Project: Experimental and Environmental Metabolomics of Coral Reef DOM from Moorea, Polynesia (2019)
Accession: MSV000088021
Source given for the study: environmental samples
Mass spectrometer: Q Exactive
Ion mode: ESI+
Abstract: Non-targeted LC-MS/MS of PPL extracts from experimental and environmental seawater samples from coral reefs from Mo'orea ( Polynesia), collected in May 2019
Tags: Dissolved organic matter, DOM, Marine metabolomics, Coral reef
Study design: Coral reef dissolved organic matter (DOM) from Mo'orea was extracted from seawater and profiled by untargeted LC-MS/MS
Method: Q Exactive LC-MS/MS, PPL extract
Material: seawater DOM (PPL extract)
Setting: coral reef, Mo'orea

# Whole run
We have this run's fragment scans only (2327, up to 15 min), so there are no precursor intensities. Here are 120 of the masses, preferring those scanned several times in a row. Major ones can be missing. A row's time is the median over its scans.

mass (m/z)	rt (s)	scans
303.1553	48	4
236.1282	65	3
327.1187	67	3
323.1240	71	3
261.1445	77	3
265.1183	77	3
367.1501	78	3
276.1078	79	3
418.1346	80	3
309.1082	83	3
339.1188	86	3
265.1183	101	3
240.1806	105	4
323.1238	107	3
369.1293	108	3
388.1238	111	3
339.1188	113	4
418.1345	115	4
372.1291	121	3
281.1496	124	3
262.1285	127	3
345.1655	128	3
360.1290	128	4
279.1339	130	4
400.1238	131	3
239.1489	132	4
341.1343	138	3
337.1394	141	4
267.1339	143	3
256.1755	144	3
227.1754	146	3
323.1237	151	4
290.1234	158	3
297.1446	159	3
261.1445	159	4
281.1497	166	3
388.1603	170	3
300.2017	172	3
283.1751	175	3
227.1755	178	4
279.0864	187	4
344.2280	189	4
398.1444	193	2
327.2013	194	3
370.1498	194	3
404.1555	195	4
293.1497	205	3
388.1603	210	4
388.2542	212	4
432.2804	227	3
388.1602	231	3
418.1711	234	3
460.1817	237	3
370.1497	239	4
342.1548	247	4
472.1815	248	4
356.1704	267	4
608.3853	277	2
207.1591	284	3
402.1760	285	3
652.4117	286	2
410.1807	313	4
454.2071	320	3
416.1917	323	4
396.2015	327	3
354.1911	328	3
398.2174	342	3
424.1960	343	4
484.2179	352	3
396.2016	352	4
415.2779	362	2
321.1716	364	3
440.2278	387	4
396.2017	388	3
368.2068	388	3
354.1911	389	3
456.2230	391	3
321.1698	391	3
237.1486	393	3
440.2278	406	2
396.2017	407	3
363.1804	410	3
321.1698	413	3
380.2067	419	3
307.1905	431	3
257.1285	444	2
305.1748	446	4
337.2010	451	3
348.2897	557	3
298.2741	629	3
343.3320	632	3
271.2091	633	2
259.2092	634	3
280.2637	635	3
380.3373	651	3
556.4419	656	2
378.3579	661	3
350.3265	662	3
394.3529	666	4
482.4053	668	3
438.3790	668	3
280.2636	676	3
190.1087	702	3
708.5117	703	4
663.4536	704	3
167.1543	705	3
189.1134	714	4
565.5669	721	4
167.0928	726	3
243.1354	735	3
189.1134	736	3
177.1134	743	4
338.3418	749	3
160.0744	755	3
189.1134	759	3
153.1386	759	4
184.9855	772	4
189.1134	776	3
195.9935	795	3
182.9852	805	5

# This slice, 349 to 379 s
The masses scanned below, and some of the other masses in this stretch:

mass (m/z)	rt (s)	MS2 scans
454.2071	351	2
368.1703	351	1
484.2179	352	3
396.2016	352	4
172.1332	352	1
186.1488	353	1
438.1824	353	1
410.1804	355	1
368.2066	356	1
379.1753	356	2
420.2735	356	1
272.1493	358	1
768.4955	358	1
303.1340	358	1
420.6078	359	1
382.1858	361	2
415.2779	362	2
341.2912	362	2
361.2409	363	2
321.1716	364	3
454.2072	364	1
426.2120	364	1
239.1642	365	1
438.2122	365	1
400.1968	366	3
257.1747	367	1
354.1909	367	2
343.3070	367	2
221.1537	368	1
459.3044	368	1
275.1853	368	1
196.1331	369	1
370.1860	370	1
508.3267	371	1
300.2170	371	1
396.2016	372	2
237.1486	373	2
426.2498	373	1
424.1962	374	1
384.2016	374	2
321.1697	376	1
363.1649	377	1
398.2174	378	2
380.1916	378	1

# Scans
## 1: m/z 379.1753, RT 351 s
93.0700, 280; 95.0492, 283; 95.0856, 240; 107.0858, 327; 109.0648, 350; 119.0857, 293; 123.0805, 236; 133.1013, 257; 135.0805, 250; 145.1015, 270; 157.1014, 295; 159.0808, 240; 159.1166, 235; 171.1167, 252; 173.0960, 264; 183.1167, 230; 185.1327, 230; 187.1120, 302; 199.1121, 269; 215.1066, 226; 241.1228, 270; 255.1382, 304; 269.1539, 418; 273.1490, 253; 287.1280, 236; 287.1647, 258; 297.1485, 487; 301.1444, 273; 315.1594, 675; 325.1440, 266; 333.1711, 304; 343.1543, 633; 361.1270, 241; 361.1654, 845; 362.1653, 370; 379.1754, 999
Ion formula C20H27O7+; adduct and structure open. Estimated probability 1.00.
Peak assignments:
  m/z 93.0700 C7H9+
  m/z 95.0492 C6H7O+
  m/z 95.0856 C7H11+
  m/z 107.0858 C8H11+
  m/z 109.0648 C7H9O+
  m/z 119.0857 C9H11+
  m/z 123.0805 C8H11O+
  m/z 133.1013 C10H13+
  m/z 135.0805 C9H11O+
  m/z 145.1015 C11H13+
  m/z 157.1014 C12H13+
  m/z 159.0808 C11H11O+
  m/z 159.1166 C12H15+
  m/z 171.1167 C13H15+
  m/z 173.0960 C12H13O+
  m/z 183.1167 C14H15+
  m/z 185.1327 C14H17+
  m/z 187.1120 C13H15O+
  m/z 199.1121 C14H15O+
  m/z 215.1066 C14H15O2+
  m/z 241.1228 C16H17O2+
  m/z 255.1382 C17H19O2+
  m/z 269.1539 C18H21O2+
  m/z 273.1490 C17H21O3+
  m/z 287.1280 C17H19O4+ (C3H8O3 lost)
  m/z 287.1647 C18H23O3+ (C2H4O4 lost)
  m/z 297.1485 C19H21O3+
  m/z 301.1444 C18H21O4+ (C2H6O3 lost)
  m/z 315.1594 C19H23O4+ (CH2O2 + H2O lost)
  m/z 325.1440 C20H21O4+ (3 H2O lost)
  m/z 343.1543 C20H23O5+ (2 H2O lost)
  m/z 361.1654 C20H25O6+ (H2O lost)
  m/z 379.1754 C20H27O7+ (precursor)

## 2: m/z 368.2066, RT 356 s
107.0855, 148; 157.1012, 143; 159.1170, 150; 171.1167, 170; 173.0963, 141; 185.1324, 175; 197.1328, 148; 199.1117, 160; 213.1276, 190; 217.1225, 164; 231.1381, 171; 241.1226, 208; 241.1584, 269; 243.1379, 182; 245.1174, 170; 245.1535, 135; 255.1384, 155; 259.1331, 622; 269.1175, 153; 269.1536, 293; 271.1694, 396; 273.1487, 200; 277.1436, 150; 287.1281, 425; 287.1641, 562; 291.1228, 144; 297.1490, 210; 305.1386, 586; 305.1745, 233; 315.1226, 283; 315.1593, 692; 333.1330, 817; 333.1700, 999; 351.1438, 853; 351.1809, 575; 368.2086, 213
Ion C19H30NO6+, likely [M+NH4]+ of C19H26O6; structure open. Estimated probability 1.00.
Peak assignments:
  m/z 107.0855 C8H11+
  m/z 157.1012 C12H13+
  m/z 159.1170 C12H15+
  m/z 171.1167 C13H15+
  m/z 173.0963 C12H13O+
  m/z 185.1324 C14H17+
  m/z 197.1328 C15H17+
  m/z 199.1117 C14H15O+
  m/z 217.1225 C14H17O2+
  m/z 231.1381 C15H19O2+
  m/z 241.1226 C16H17O2+
  m/z 241.1584 C17H21O+
  m/z 243.1379 C16H19O2+
  m/z 245.1535 C16H21O2+
  m/z 255.1384 C17H19O2+
  m/z 259.1331 C16H19O3+
  m/z 269.1175 C17H17O3+
  m/z 269.1536 C18H21O2+
  m/z 271.1694 C18H23O2+
  m/z 273.1487 C17H21O3+
  m/z 277.1436 C16H21O4+ (C3H9NO2 lost)
  m/z 287.1281 C17H19O4+
  m/z 287.1641 C18H23O3+
  m/z 291.1228 C16H19O5+
  m/z 297.1490 C19H21O3+
  m/z 305.1386 C17H21O5+
  m/z 305.1745 C18H25O4+ (CH5NO2 lost)
  m/z 315.1593 C19H23O4+ (2 H2O + NH3 lost)
  m/z 333.1700 C19H25O5+ (H2O + NH3 lost)
  m/z 351.1809 C19H27O6+ (NH3 lost)
  m/z 368.2086 C19H30NO6+ (precursor)

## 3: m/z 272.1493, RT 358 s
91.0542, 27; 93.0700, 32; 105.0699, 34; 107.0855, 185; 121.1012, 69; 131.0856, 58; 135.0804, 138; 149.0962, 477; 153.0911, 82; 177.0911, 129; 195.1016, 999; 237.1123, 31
Ion formula C13H22NO5+; adduct and structure open. Estimated probability 1.00.
Peak assignments:
  m/z 107.0855 C8H11+
  m/z 121.1012 C9H13+
  m/z 131.0856 C10H11+
  m/z 135.0804 C9H11O+
  m/z 149.0962 C10H13O+
  m/z 153.0911 C9H13O2+
  m/z 177.0911 C11H13O2+
  m/z 195.1016 C11H15O3+ (C2H7NO2 lost)

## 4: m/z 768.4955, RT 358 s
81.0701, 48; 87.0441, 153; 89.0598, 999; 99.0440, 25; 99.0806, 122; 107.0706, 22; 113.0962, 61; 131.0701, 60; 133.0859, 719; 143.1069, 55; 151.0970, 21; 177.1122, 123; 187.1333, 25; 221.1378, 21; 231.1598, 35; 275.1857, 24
Ion C34H74NO17+, likely [M+NH4]+ of C34H70O17; structure open. Estimated probability 0.92. Likely class: Organooxygen compounds.
Possible structures for C34H70O17 [M+NH4]+ (probability):
  CCC(CO)(COCCOCCOCCOCCOCCOCCOCCO)COCCOCCOCCOCCOCCOCCOCCO (in silico) 0.07
  CCC(COCCOCCOCCOCCO)(COCCOCCOCCOCCOCCO)COCCOCCOCCOCCOCCO (in silico) 0.04
  none of these 0.89
Peak assignments:
  m/z 81.0701 C6H9+
  m/z 87.0441 C4H7O2+
  m/z 89.0598 C4H9O2+
  m/z 99.0806 C6H11O+
  m/z 113.0962 C7H13O+
  m/z 131.0701 C6H11O3+
  m/z 133.0859 C6H13O3+
  m/z 143.1069 C8H15O2+
  m/z 177.1122 C8H17O4+

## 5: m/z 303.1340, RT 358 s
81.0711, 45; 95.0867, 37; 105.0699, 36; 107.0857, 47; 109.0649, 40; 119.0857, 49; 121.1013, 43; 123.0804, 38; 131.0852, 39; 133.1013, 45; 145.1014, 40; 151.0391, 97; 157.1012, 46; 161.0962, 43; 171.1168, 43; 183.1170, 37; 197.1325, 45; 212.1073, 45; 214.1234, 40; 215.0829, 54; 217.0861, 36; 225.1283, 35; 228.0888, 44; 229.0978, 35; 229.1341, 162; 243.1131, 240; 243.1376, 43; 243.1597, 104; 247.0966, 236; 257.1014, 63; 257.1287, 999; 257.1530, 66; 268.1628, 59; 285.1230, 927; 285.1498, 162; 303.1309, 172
Ion C16H19N2O4+, likely [M+H]+ of C16H18N2O4; structure open. Estimated probability 0.89.
Possible structures for C16H18N2O4 [M+H]+ (probability):
  C=CC1=C(C)C(=CC2=C(C)C(CCC(=O)O)C(=O)N2)NC1=O 0.07
  C=CC1=C(C)C(=O)NC1=CC1=C(C)C(CCC(=O)O)C(=O)N1 0.06
  none of these 0.87
Peak assignments:
  m/z 107.0857 C8H11+
  m/z 119.0857 C9H11+
  m/z 121.1013 C9H13+
  m/z 133.1013 C10H13+
  m/z 145.1014 C11H13+
  m/z 151.0391 C8H7O3+
  m/z 157.1012 C12H13+
  m/z 161.0962 C11H13O+
  m/z 171.1168 C13H15+
  m/z 197.1325 C15H17+
  m/z 212.1073 C14H14NO+ (C2H5NO3 lost)
  m/z 229.1341 C14H17N2O+ (C2H2O3 lost)
  m/z 243.1131 C14H15N2O2+ (C2H4O2 lost)
  m/z 247.0966 C14H15O4+ (C2H4N2 lost)
  m/z 257.1287 C15H17N2O2+ (CH2O2 lost)
  m/z 285.1230 C16H17N2O3+ (H2O lost)
  m/z 303.1309 C16H19N2O4+ (precursor)

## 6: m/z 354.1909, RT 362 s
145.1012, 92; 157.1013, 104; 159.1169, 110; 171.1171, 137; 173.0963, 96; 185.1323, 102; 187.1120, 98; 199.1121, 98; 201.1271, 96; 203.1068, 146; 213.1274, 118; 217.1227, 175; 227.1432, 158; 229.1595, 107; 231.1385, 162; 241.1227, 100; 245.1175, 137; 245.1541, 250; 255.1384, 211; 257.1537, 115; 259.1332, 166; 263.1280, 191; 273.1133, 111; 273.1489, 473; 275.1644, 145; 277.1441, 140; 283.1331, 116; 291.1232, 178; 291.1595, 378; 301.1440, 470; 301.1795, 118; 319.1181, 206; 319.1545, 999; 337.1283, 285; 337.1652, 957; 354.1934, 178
Ion C18H28NO6+, likely [M+NH4]+ of C18H24O6; structure open. Estimated probability 0.99.
Peak assignments:
  m/z 145.1012 C11H13+
  m/z 157.1013 C12H13+
  m/z 159.1169 C12H15+
  m/z 171.1171 C13H15+
  m/z 173.0963 C12H13O+
  m/z 185.1323 C14H17+
  m/z 187.1120 C13H15O+
  m/z 201.1271 C14H17O+
  m/z 203.1068 C13H15O2+
  m/z 213.1274 C15H17O+
  m/z 217.1227 C14H17O2+
  m/z 227.1432 C16H19O+
  m/z 229.1595 C16H21O+
  m/z 231.1385 C15H19O2+
  m/z 241.1227 C16H17O2+
  m/z 245.1175 C15H17O3+
  m/z 245.1541 C16H21O2+
  m/z 255.1384 C17H19O2+
  m/z 257.1537 C17H21O2+
  m/z 259.1332 C16H19O3+
  m/z 263.1280 C15H19O4+ (C3H9NO2 lost)
  m/z 273.1133 C16H17O4+
  m/z 273.1489 C17H21O3+
  m/z 275.1644 C17H23O3+ (CH5NO3 lost)
  m/z 277.1441 C16H21O4+ (C2H7NO2 lost)
  m/z 283.1331 C18H19O3+
  m/z 291.1232 C16H19O5+
  m/z 291.1595 C17H23O4+ (CH5NO2 lost)
  m/z 301.1440 C18H21O4+ (2 H2O + NH3 lost)
  m/z 319.1545 C18H23O5+ (H2O + NH3 lost)
  m/z 337.1652 C18H25O6+ (NH3 lost)
  m/z 354.1934 C18H28NO6+ (precursor)

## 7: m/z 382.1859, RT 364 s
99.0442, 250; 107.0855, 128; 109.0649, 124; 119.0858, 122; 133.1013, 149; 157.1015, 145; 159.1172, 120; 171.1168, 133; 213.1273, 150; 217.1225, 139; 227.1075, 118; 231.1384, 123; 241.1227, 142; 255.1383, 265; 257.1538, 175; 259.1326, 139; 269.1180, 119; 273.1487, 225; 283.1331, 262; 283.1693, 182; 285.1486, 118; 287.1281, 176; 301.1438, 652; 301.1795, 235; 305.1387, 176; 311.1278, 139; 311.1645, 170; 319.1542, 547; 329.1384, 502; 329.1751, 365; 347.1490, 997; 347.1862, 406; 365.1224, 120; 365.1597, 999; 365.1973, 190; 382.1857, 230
Ion formula C19H28NO7+; adduct and structure open. Estimated probability 1.00.
Peak assignments:
  m/z 99.0442 C5H7O2+
  m/z 107.0855 C8H11+
  m/z 109.0649 C7H9O+
  m/z 119.0858 C9H11+
  m/z 133.1013 C10H13+
  m/z 157.1015 C12H13+
  m/z 159.1172 C12H15+
  m/z 171.1168 C13H15+
  m/z 213.1273 C15H17O+
  m/z 217.1225 C14H17O2+
  m/z 231.1384 C15H19O2+
  m/z 241.1227 C16H17O2+
  m/z 255.1383 C17H19O2+
  m/z 257.1538 C17H21O2+
  m/z 259.1326 C16H19O3+
  m/z 269.1180 C17H17O3+
  m/z 273.1487 C17H21O3+
  m/z 283.1331 C18H19O3+
  m/z 285.1486 C18H21O3+
  m/z 287.1281 C17H19O4+
  m/z 301.1438 C18H21O4+
  m/z 305.1387 C17H21O5+ (C2H7NO2 lost)
  m/z 311.1278 C19H19O4+
  m/z 319.1542 C18H23O5+ (CH5NO2 lost)
  m/z 329.1384 C19H21O5+ (2 H2O + NH3 lost)
  m/z 347.1490 C19H23O6+ (H2O + NH3 lost)
  m/z 365.1597 C19H25O7+ (NH3 lost)
  m/z 382.1857 C19H28NO7+ (precursor)

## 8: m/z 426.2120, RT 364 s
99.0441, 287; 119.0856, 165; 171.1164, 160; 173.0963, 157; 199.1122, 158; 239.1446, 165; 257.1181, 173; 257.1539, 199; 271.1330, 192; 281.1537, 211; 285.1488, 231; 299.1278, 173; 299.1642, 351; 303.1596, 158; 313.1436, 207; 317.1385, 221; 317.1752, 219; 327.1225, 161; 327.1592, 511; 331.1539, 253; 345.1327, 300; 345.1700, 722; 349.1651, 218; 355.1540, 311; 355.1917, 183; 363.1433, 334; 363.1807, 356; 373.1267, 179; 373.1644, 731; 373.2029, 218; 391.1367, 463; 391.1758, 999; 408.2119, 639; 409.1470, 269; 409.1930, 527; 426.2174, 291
Ion C21H32NO8+, likely [M+NH4]+ of C21H28O8; structure open. Estimated probability 0.95.
Peak assignments:
  m/z 99.0441 C5H7O2+
  m/z 119.0856 C9H11+
  m/z 171.1164 C13H15+
  m/z 173.0963 C12H13O+
  m/z 199.1122 C14H15O+
  m/z 257.1539 C17H21O2+
  m/z 281.1537 C19H21O2+
  m/z 285.1488 C18H21O3+
  m/z 299.1278 C18H19O4+
  m/z 299.1642 C19H23O3+
  m/z 303.1596 C18H23O4+
  m/z 313.1436 C19H21O4+
  m/z 317.1385 C18H21O5+
  m/z 317.1752 C19H25O4+
  m/z 327.1225 C19H19O5+
  m/z 327.1592 C20H23O4+
  m/z 331.1539 C19H23O5+
  m/z 345.1327 C19H21O6+
  m/z 345.1700 C20H25O5+
  m/z 349.1651 C19H25O6+ (C2H7NO2 lost)
  m/z 355.1540 C21H23O5+
  m/z 363.1433 C19H23O7+
  m/z 363.1807 C20H27O6+ (CH5NO2 lost)
  m/z 373.1644 C21H25O6+ (2 H2O + NH3 lost)
  m/z 391.1758 C21H27O7+ (H2O + NH3 lost)
  m/z 426.2174 C21H32NO8+ (precursor)

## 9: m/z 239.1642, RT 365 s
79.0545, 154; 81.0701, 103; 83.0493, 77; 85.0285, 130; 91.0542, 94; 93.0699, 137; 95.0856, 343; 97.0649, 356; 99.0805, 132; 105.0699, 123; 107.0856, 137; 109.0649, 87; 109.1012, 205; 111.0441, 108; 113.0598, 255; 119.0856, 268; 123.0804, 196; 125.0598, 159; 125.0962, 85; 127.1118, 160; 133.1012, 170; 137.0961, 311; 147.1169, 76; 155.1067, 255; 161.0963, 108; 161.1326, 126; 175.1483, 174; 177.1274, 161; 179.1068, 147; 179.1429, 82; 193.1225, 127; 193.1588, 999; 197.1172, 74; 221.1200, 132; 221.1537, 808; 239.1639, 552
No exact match. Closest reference: 5-(6-Methyl-6-hydroxyheptyl)furan-2(5H)-one, CC(C)(O)CCCCCC1C=CC(=O)O1 ([M+H-H2O]+ 195.1380), shifted by +44.0262 (+C2H4O). (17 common, 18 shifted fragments) That gives C14H23O3+. Treat the relationship as a lead only.
Peak assignments:
  m/z 79.0545 C6H7+
  m/z 81.0701 C6H9+
  m/z 83.0493 C5H7O+
  m/z 93.0699 C7H9+
  m/z 95.0856 C7H11+
  m/z 97.0649 C6H9O+
  m/z 99.0805 C6H11O+
  m/z 105.0699 C8H9+
  m/z 107.0856 C8H11+
  m/z 109.0649 C7H9O+
  m/z 109.1012 C8H13+
  m/z 111.0441 C6H7O2+
  m/z 113.0598 C6H9O2+
  m/z 119.0856 C9H11+
  m/z 123.0804 C8H11O+
  m/z 125.0598 C7H9O2+
  m/z 125.0962 C8H13O+
  m/z 127.1118 C8H15O+
  m/z 133.1012 C10H13+
  m/z 137.0961 C9H13O+
  m/z 147.1169 C11H15+ (C3H8O3 lost)
  m/z 155.1067 C9H15O2+ (C5H8O lost)
  m/z 161.0963 C11H13O+
  m/z 177.1274 C12H17O+ (C2H6O2 lost)
  m/z 179.1068 C11H15O2+ (C3H8O lost)
  m/z 179.1429 C12H19O+ (C2H4O2 lost)
  m/z 193.1225 C12H17O2+ (C2H6O lost)
  m/z 193.1588 C13H21O+ (CH2O2 lost)
  m/z 197.1172 C11H17O3+ (C3H6 lost)
  m/z 221.1537 C14H21O2+ (H2O lost)
  m/z 239.1639 C14H23O3+ (precursor)

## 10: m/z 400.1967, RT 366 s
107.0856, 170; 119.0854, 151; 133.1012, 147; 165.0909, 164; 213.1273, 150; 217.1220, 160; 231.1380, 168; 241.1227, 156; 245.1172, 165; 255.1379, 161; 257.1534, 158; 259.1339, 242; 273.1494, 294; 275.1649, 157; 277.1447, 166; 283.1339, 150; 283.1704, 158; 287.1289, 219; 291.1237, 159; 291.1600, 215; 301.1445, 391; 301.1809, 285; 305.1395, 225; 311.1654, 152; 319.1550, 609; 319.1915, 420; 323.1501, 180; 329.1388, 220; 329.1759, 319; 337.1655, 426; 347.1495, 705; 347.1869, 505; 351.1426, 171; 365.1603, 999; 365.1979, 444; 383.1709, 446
Ion C19H30NO8+, likely [M+NH4]+ of C19H26O8; structure open. Estimated probability 0.94.
Peak assignments:
  m/z 107.0856 C8H11+
  m/z 119.0854 C9H11+
  m/z 133.1012 C10H13+
  m/z 165.0909 C10H13O2+
  m/z 213.1273 C15H17O+
  m/z 217.1220 C14H17O2+
  m/z 231.1380 C15H19O2+
  m/z 241.1227 C16H17O2+
  m/z 255.1379 C17H19O2+
  m/z 257.1534 C17H21O2+
  m/z 259.1339 C16H19O3+
  m/z 273.1494 C17H21O3+
  m/z 275.1649 C17H23O3+
  m/z 283.1339 C18H19O3+
  m/z 287.1289 C17H19O4+
  m/z 291.1237 C16H19O5+
  m/z 291.1600 C17H23O4+
  m/z 301.1445 C18H21O4+
  m/z 305.1395 C17H21O5+
  m/z 319.1550 C18H23O5+
  m/z 323.1501 C17H23O6+ (C2H7NO2 lost)
  m/z 329.1388 C19H21O5+
  m/z 337.1655 C18H25O6+ (CH5NO2 lost)
  m/z 347.1495 C19H23O6+ (2 H2O + NH3 lost)
  m/z 365.1603 C19H25O7+ (H2O + NH3 lost)
  m/z 383.1709 C19H27O8+ (NH3 lost)

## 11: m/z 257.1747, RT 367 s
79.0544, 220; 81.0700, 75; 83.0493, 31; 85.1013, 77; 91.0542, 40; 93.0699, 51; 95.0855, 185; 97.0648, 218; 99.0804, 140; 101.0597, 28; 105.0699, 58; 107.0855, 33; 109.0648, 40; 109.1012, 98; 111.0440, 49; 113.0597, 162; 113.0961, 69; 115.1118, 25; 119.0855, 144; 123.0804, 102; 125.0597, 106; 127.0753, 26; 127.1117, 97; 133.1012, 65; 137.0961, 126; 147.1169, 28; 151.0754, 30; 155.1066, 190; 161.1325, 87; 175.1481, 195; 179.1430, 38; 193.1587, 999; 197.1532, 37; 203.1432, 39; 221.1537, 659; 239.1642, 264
Ion C14H25O4+, likely [M+H]+ of C14H24O4; structure open. Estimated probability 0.92.
Peak assignments:
  m/z 79.0544 C6H7+
  m/z 81.0700 C6H9+
  m/z 85.1013 C6H13+
  m/z 91.0542 C7H7+
  m/z 93.0699 C7H9+
  m/z 95.0855 C7H11+
  m/z 97.0648 C6H9O+
  m/z 99.0804 C6H11O+
  m/z 105.0699 C8H9+
  m/z 109.1012 C8H13+
  m/z 111.0440 C6H7O2+
  m/z 113.0597 C6H9O2+
  m/z 113.0961 C7H13O+
  m/z 119.0855 C9H11+
  m/z 123.0804 C8H11O+
  m/z 125.0597 C7H9O2+
  m/z 127.1117 C8H15O+
  m/z 133.1012 C10H13+
  m/z 137.0961 C9H13O+
  m/z 155.1066 C9H15O2+
  m/z 161.1325 C12H17+
  m/z 175.1481 C13H19+
  m/z 193.1587 C13H21O+ (CH2O2 + H2O lost)
  m/z 221.1537 C14H21O2+ (2 H2O lost)
  m/z 239.1642 C14H23O3+ (H2O lost)

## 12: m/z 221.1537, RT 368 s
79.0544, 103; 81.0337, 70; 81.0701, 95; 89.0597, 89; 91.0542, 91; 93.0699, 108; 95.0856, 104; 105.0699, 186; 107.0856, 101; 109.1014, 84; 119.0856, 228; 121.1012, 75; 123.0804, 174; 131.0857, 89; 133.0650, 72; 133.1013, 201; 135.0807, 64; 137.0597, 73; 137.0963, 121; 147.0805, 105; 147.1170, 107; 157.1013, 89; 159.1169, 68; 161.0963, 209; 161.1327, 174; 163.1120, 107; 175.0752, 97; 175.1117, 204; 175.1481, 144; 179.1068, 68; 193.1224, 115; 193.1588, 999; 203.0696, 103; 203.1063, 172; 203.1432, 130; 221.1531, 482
Ion formula C14H21O2+; adduct and structure open. May be an in-source fragment. Estimated probability 1.00.
Peak assignments:
  m/z 79.0544 C6H7+
  m/z 81.0337 C5H5O+
  m/z 81.0701 C6H9+
  m/z 91.0542 C7H7+
  m/z 93.0699 C7H9+
  m/z 95.0856 C7H11+
  m/z 105.0699 C8H9+
  m/z 107.0856 C8H11+
  m/z 109.1014 C8H13+
  m/z 119.0856 C9H11+
  m/z 121.1012 C9H13+
  m/z 123.0804 C8H11O+ (C6H10O lost)
  m/z 131.0857 C10H11+ (C4H10O2 lost)
  m/z 133.0650 C9H9O+ (C5H12O lost)
  m/z 133.1013 C10H13+ (C4H8O2 lost)
  m/z 135.0807 C9H11O+ (C5H10O lost)
  m/z 137.0597 C8H9O2+ (C6H12 lost)
  m/z 137.0963 C9H13O+ (C5H8O lost)
  m/z 147.0805 C10H11O+ (C4H10O lost)
  m/z 147.1170 C11H15+ (C3H6O2 lost)
  m/z 157.1013 C12H13+
  m/z 159.1169 C12H15+ (C2H6O2 lost)
  m/z 161.0963 C11H13O+ (C3H8O lost)
  m/z 161.1327 C12H17+ (C2H4O2 lost)
  m/z 163.1120 C11H15O+ (C3H6O lost)
  m/z 175.1117 C12H15O+ (C2H6O lost)
  m/z 175.1481 C13H19+ (CH2O2 lost)
  m/z 179.1068 C11H15O2+ (C3H6 lost)
  m/z 193.1224 C12H17O2+ (C2H4 lost)
  m/z 193.1588 C13H21O+ (CO lost)
  m/z 203.1432 C14H19O+ (H2O lost)
  m/z 221.1531 C14H21O2+ (precursor)

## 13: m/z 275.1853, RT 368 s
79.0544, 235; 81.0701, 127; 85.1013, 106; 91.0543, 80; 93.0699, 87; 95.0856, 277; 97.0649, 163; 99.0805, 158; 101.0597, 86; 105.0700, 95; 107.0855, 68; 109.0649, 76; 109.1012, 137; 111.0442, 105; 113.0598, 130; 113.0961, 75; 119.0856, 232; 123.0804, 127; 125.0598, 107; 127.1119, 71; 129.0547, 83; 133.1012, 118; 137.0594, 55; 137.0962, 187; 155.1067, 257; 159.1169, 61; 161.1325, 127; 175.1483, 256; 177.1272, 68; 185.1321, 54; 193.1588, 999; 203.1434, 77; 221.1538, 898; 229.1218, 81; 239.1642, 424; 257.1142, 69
Ion C14H27O5+, likely [M+H]+ of C14H26O5; structure open. Estimated probability 0.99.
Peak assignments:
  m/z 79.0544 C6H7+
  m/z 81.0701 C6H9+
  m/z 85.1013 C6H13+
  m/z 91.0543 C7H7+
  m/z 93.0699 C7H9+
  m/z 95.0856 C7H11+
  m/z 97.0649 C6H9O+
  m/z 99.0805 C6H11O+
  m/z 101.0597 C5H9O2+
  m/z 105.0700 C8H9+
  m/z 107.0855 C8H11+
  m/z 109.0649 C7H9O+
  m/z 109.1012 C8H13+
  m/z 111.0442 C6H7O2+
  m/z 113.0598 C6H9O2+
  m/z 113.0961 C7H13O+
  m/z 119.0856 C9H11+
  m/z 123.0804 C8H11O+
  m/z 125.0598 C7H9O2+
  m/z 127.1119 C8H15O+
  m/z 129.0547 C6H9O3+
  m/z 133.1012 C10H13+
  m/z 137.0594 C8H9O2+
  m/z 137.0962 C9H13O+
  m/z 155.1067 C9H15O2+
  m/z 159.1169 C12H15+
  m/z 161.1325 C12H17+
  m/z 175.1483 C13H19+
  m/z 177.1272 C12H17O+
  m/z 185.1321 C14H17+
  m/z 193.1588 C13H21O+
  m/z 203.1434 C14H19O+
  m/z 221.1538 C14H21O2+ (3 H2O lost)
  m/z 239.1642 C14H23O3+ (2 H2O lost)

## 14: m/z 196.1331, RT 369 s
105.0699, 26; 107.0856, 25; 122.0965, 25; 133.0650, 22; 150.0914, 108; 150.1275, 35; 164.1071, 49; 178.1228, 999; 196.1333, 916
Ion formula C11H18NO2+; adduct and structure open. Estimated probability 1.00.
Peak assignments:
  m/z 150.0914 C9H12NO+ (C2H6O lost)
  m/z 164.1071 C10H14NO+ (CH4O lost)
  m/z 178.1228 C11H16NO+ (H2O lost)
  m/z 196.1333 C11H18NO2+ (precursor)

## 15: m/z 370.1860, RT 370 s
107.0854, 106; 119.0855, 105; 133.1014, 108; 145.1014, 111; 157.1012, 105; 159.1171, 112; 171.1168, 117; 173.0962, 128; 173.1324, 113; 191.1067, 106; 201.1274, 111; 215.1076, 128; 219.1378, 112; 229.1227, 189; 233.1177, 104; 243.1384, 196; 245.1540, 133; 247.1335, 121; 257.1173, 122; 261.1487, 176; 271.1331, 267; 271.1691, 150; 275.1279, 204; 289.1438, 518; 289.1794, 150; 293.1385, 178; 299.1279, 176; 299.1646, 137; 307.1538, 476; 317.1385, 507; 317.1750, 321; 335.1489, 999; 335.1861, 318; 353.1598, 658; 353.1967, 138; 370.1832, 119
Ion C18H28NO7+, likely [M+NH4]+ of C18H24O7; structure open. Estimated probability 0.97.
Peak assignments:
  m/z 107.0854 C8H11+
  m/z 119.0855 C9H11+
  m/z 133.1014 C10H13+
  m/z 145.1014 C11H13+
  m/z 157.1012 C12H13+
  m/z 159.1171 C12H15+
  m/z 171.1168 C13H15+
  m/z 173.0962 C12H13O+
  m/z 173.1324 C13H17+
  m/z 191.1067 C12H15O2+
  m/z 201.1274 C14H17O+
  m/z 219.1378 C14H19O2+
  m/z 229.1227 C15H17O2+
  m/z 233.1177 C14H17O3+
  m/z 243.1384 C16H19O2+
  m/z 245.1540 C16H21O2+
  m/z 247.1335 C15H19O3+
  m/z 257.1173 C16H17O3+
  m/z 261.1487 C16H21O3+
  m/z 271.1331 C17H19O3+
  m/z 275.1279 C16H19O4+
  m/z 289.1438 C17H21O4+
  m/z 293.1385 C16H21O5+ (C2H7NO2 lost)
  m/z 299.1279 C18H19O4+
  m/z 307.1538 C17H23O5+ (CH5NO2 lost)
  m/z 317.1385 C18H21O5+ (2 H2O + NH3 lost)
  m/z 335.1489 C18H23O6+ (H2O + NH3 lost)
  m/z 353.1598 C18H25O7+ (NH3 lost)
  m/z 370.1832 C18H28NO7+ (precursor)

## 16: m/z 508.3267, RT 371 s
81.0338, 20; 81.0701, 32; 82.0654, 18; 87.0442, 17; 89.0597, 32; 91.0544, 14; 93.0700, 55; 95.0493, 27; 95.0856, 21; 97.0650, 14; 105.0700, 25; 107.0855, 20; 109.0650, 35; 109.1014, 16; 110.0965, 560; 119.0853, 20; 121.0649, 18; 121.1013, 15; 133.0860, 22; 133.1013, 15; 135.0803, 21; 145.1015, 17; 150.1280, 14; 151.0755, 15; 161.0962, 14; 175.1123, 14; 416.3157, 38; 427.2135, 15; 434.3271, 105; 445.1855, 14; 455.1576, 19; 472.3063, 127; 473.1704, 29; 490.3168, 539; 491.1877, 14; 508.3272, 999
Ion formula C28H46NO7+; adduct and structure open. Estimated probability 1.00.
Peak assignments:
  m/z 81.0701 C6H9+
  m/z 93.0700 C7H9+
  m/z 95.0493 C6H7O+
  m/z 105.0700 C8H9+
  m/z 109.0650 C7H9O+
  m/z 110.0965 C7H12N+
  m/z 416.3157 C26H42NO3+ (C2H4O4 lost)
  m/z 434.3271 C26H44NO4+ (C2H2O3 lost)
  m/z 472.3063 C28H42NO5+ (2 H2O lost)
  m/z 490.3168 C28H44NO6+ (H2O lost)
  m/z 508.3272 C28H46NO7+ (precursor)

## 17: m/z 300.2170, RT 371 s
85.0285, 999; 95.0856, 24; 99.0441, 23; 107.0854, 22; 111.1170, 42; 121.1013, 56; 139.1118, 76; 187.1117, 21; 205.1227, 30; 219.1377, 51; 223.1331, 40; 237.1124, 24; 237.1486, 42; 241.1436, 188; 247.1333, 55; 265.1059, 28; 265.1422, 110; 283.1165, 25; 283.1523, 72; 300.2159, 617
Lipid: CAR 9:1 (C16H29NO4, [M+H]+). Double-bond position and branching are not determined.
Peak assignments:
  m/z 85.0285 C4H5O2+
  m/z 111.1170 C8H15+
  m/z 121.1013 C9H13+
  m/z 139.1118 C9H15O+
  m/z 219.1377 C14H19O2+
  m/z 237.1486 C14H21O3+
  m/z 241.1436 C13H21O4+ (C3H9N lost)
  m/z 300.2159 C16H30NO4+ (precursor)

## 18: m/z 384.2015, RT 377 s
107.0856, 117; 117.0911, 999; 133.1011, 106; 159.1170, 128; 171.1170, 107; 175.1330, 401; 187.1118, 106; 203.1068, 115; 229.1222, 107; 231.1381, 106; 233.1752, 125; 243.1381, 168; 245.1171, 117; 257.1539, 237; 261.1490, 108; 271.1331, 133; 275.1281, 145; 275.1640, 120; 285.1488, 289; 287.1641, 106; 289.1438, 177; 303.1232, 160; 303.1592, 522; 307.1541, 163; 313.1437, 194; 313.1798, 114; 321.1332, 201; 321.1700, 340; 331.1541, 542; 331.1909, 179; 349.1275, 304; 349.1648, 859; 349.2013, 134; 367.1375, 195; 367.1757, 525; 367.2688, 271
Ion C19H30NO7+, likely [M+NH4]+ of C19H26O7; structure open. Estimated probability 0.96.
Peak assignments:
  m/z 107.0856 C8H11+
  m/z 117.0911 C6H13O2+
  m/z 133.1011 C10H13+
  m/z 159.1170 C12H15+
  m/z 171.1170 C13H15+
  m/z 175.1330 C9H19O3+
  m/z 187.1118 C13H15O+
  m/z 203.1068 C13H15O2+
  m/z 231.1381 C15H19O2+
  m/z 233.1752 C12H25O4+
  m/z 243.1381 C16H19O2+
  m/z 257.1539 C17H21O2+
  m/z 261.1490 C16H21O3+
  m/z 271.1331 C17H19O3+
  m/z 275.1281 C16H19O4+
  m/z 275.1640 C17H23O3+
  m/z 285.1488 C18H21O3+
  m/z 287.1641 C18H23O3+
  m/z 289.1438 C17H21O4+
  m/z 303.1232 C17H19O5+
  m/z 303.1592 C18H23O4+
  m/z 307.1541 C17H23O5+ (C2H7NO2 lost)
  m/z 313.1437 C19H21O4+
  m/z 321.1332 C17H21O6+
  m/z 321.1700 C18H25O5+ (CH5NO2 lost)
  m/z 331.1541 C19H23O5+ (2 H2O + NH3 lost)
  m/z 349.1648 C19H25O6+ (H2O + NH3 lost)
  m/z 367.1757 C19H27O7+ (NH3 lost)

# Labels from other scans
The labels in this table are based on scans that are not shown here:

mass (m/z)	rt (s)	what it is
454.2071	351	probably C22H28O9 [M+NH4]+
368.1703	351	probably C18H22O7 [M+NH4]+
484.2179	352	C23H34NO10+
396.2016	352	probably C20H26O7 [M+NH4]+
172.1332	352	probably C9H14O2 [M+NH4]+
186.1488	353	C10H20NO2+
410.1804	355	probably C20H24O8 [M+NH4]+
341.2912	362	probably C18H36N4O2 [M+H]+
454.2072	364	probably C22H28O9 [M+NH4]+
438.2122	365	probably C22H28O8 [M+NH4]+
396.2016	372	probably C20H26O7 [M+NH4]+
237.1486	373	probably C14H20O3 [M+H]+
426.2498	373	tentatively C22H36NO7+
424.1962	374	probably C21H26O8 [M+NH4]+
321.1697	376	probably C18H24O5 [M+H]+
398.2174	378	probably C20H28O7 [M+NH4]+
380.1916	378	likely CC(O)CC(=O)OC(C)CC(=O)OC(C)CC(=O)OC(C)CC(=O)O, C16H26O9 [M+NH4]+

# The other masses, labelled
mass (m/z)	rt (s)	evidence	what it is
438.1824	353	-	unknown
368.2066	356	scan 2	probably C19H26O6 [M+NH4]+
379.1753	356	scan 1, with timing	probably [M+H]+ of the molecule that gives 396.2016 (C20H26O7)
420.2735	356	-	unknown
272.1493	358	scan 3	C13H22NO5+
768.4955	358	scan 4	probably C34H70O17 [M+NH4]+, in a PEG-type series, so probably a contaminant
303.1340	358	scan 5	probably C16H18N2O4 [M+H]+
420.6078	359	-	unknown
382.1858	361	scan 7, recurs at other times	C19H28NO7+ (perhaps background, or a peak's tail)
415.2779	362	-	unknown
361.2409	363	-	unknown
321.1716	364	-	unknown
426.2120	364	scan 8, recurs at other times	probably C21H28O8 [M+NH4]+ (perhaps background, or a peak's tail)
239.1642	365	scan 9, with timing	probably [M+H-2H2O]+ of the molecule that gives 275.1853 (C14H26O5)
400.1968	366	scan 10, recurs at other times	probably C19H26O8 [M+NH4]+ (perhaps background, or a peak's tail)
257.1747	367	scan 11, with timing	probably [M+H-H2O]+ of the molecule that gives 275.1853 (C14H26O5)
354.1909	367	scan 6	probably C18H24O6 [M+NH4]+
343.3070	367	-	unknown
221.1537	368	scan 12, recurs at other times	C14H21O2+ (perhaps background, or a peak's tail)
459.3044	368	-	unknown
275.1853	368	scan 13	probably C14H26O5 [M+H]+
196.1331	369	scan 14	C11H18NO2+
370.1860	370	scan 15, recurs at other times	probably C18H24O7 [M+NH4]+ (perhaps background, or a peak's tail)
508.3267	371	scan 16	C28H46NO7+
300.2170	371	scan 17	CAR 9:1, C16H29NO4 [M+H]+
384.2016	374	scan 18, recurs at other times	probably C19H26O7 [M+NH4]+ (perhaps background, or a peak's tail)
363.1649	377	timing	probably [M+H]+ of the molecule that gives 380.1916 (C16H26O9)

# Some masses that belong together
- At 352 s, 2 masses probably come from one molecule, C20H26O7: 396.2016 [M+NH4]+ and 379.1753 [M+H]+.
- At 368 s, 3 masses probably come from one molecule, C14H26O5: 275.1853 [M+H]+, 257.1747 [M+H-H2O]+ and 239.1642 [M+H-2H2O]+.
- At 378 s, 2 masses probably come from one molecule, likely CC(O)CC(=O)OC(C)CC(=O)OC(C)CC(=O)OC(C)CC(=O)O (C16H26O9): 380.1916 [M+NH4]+ and 363.1649 [M+H]+.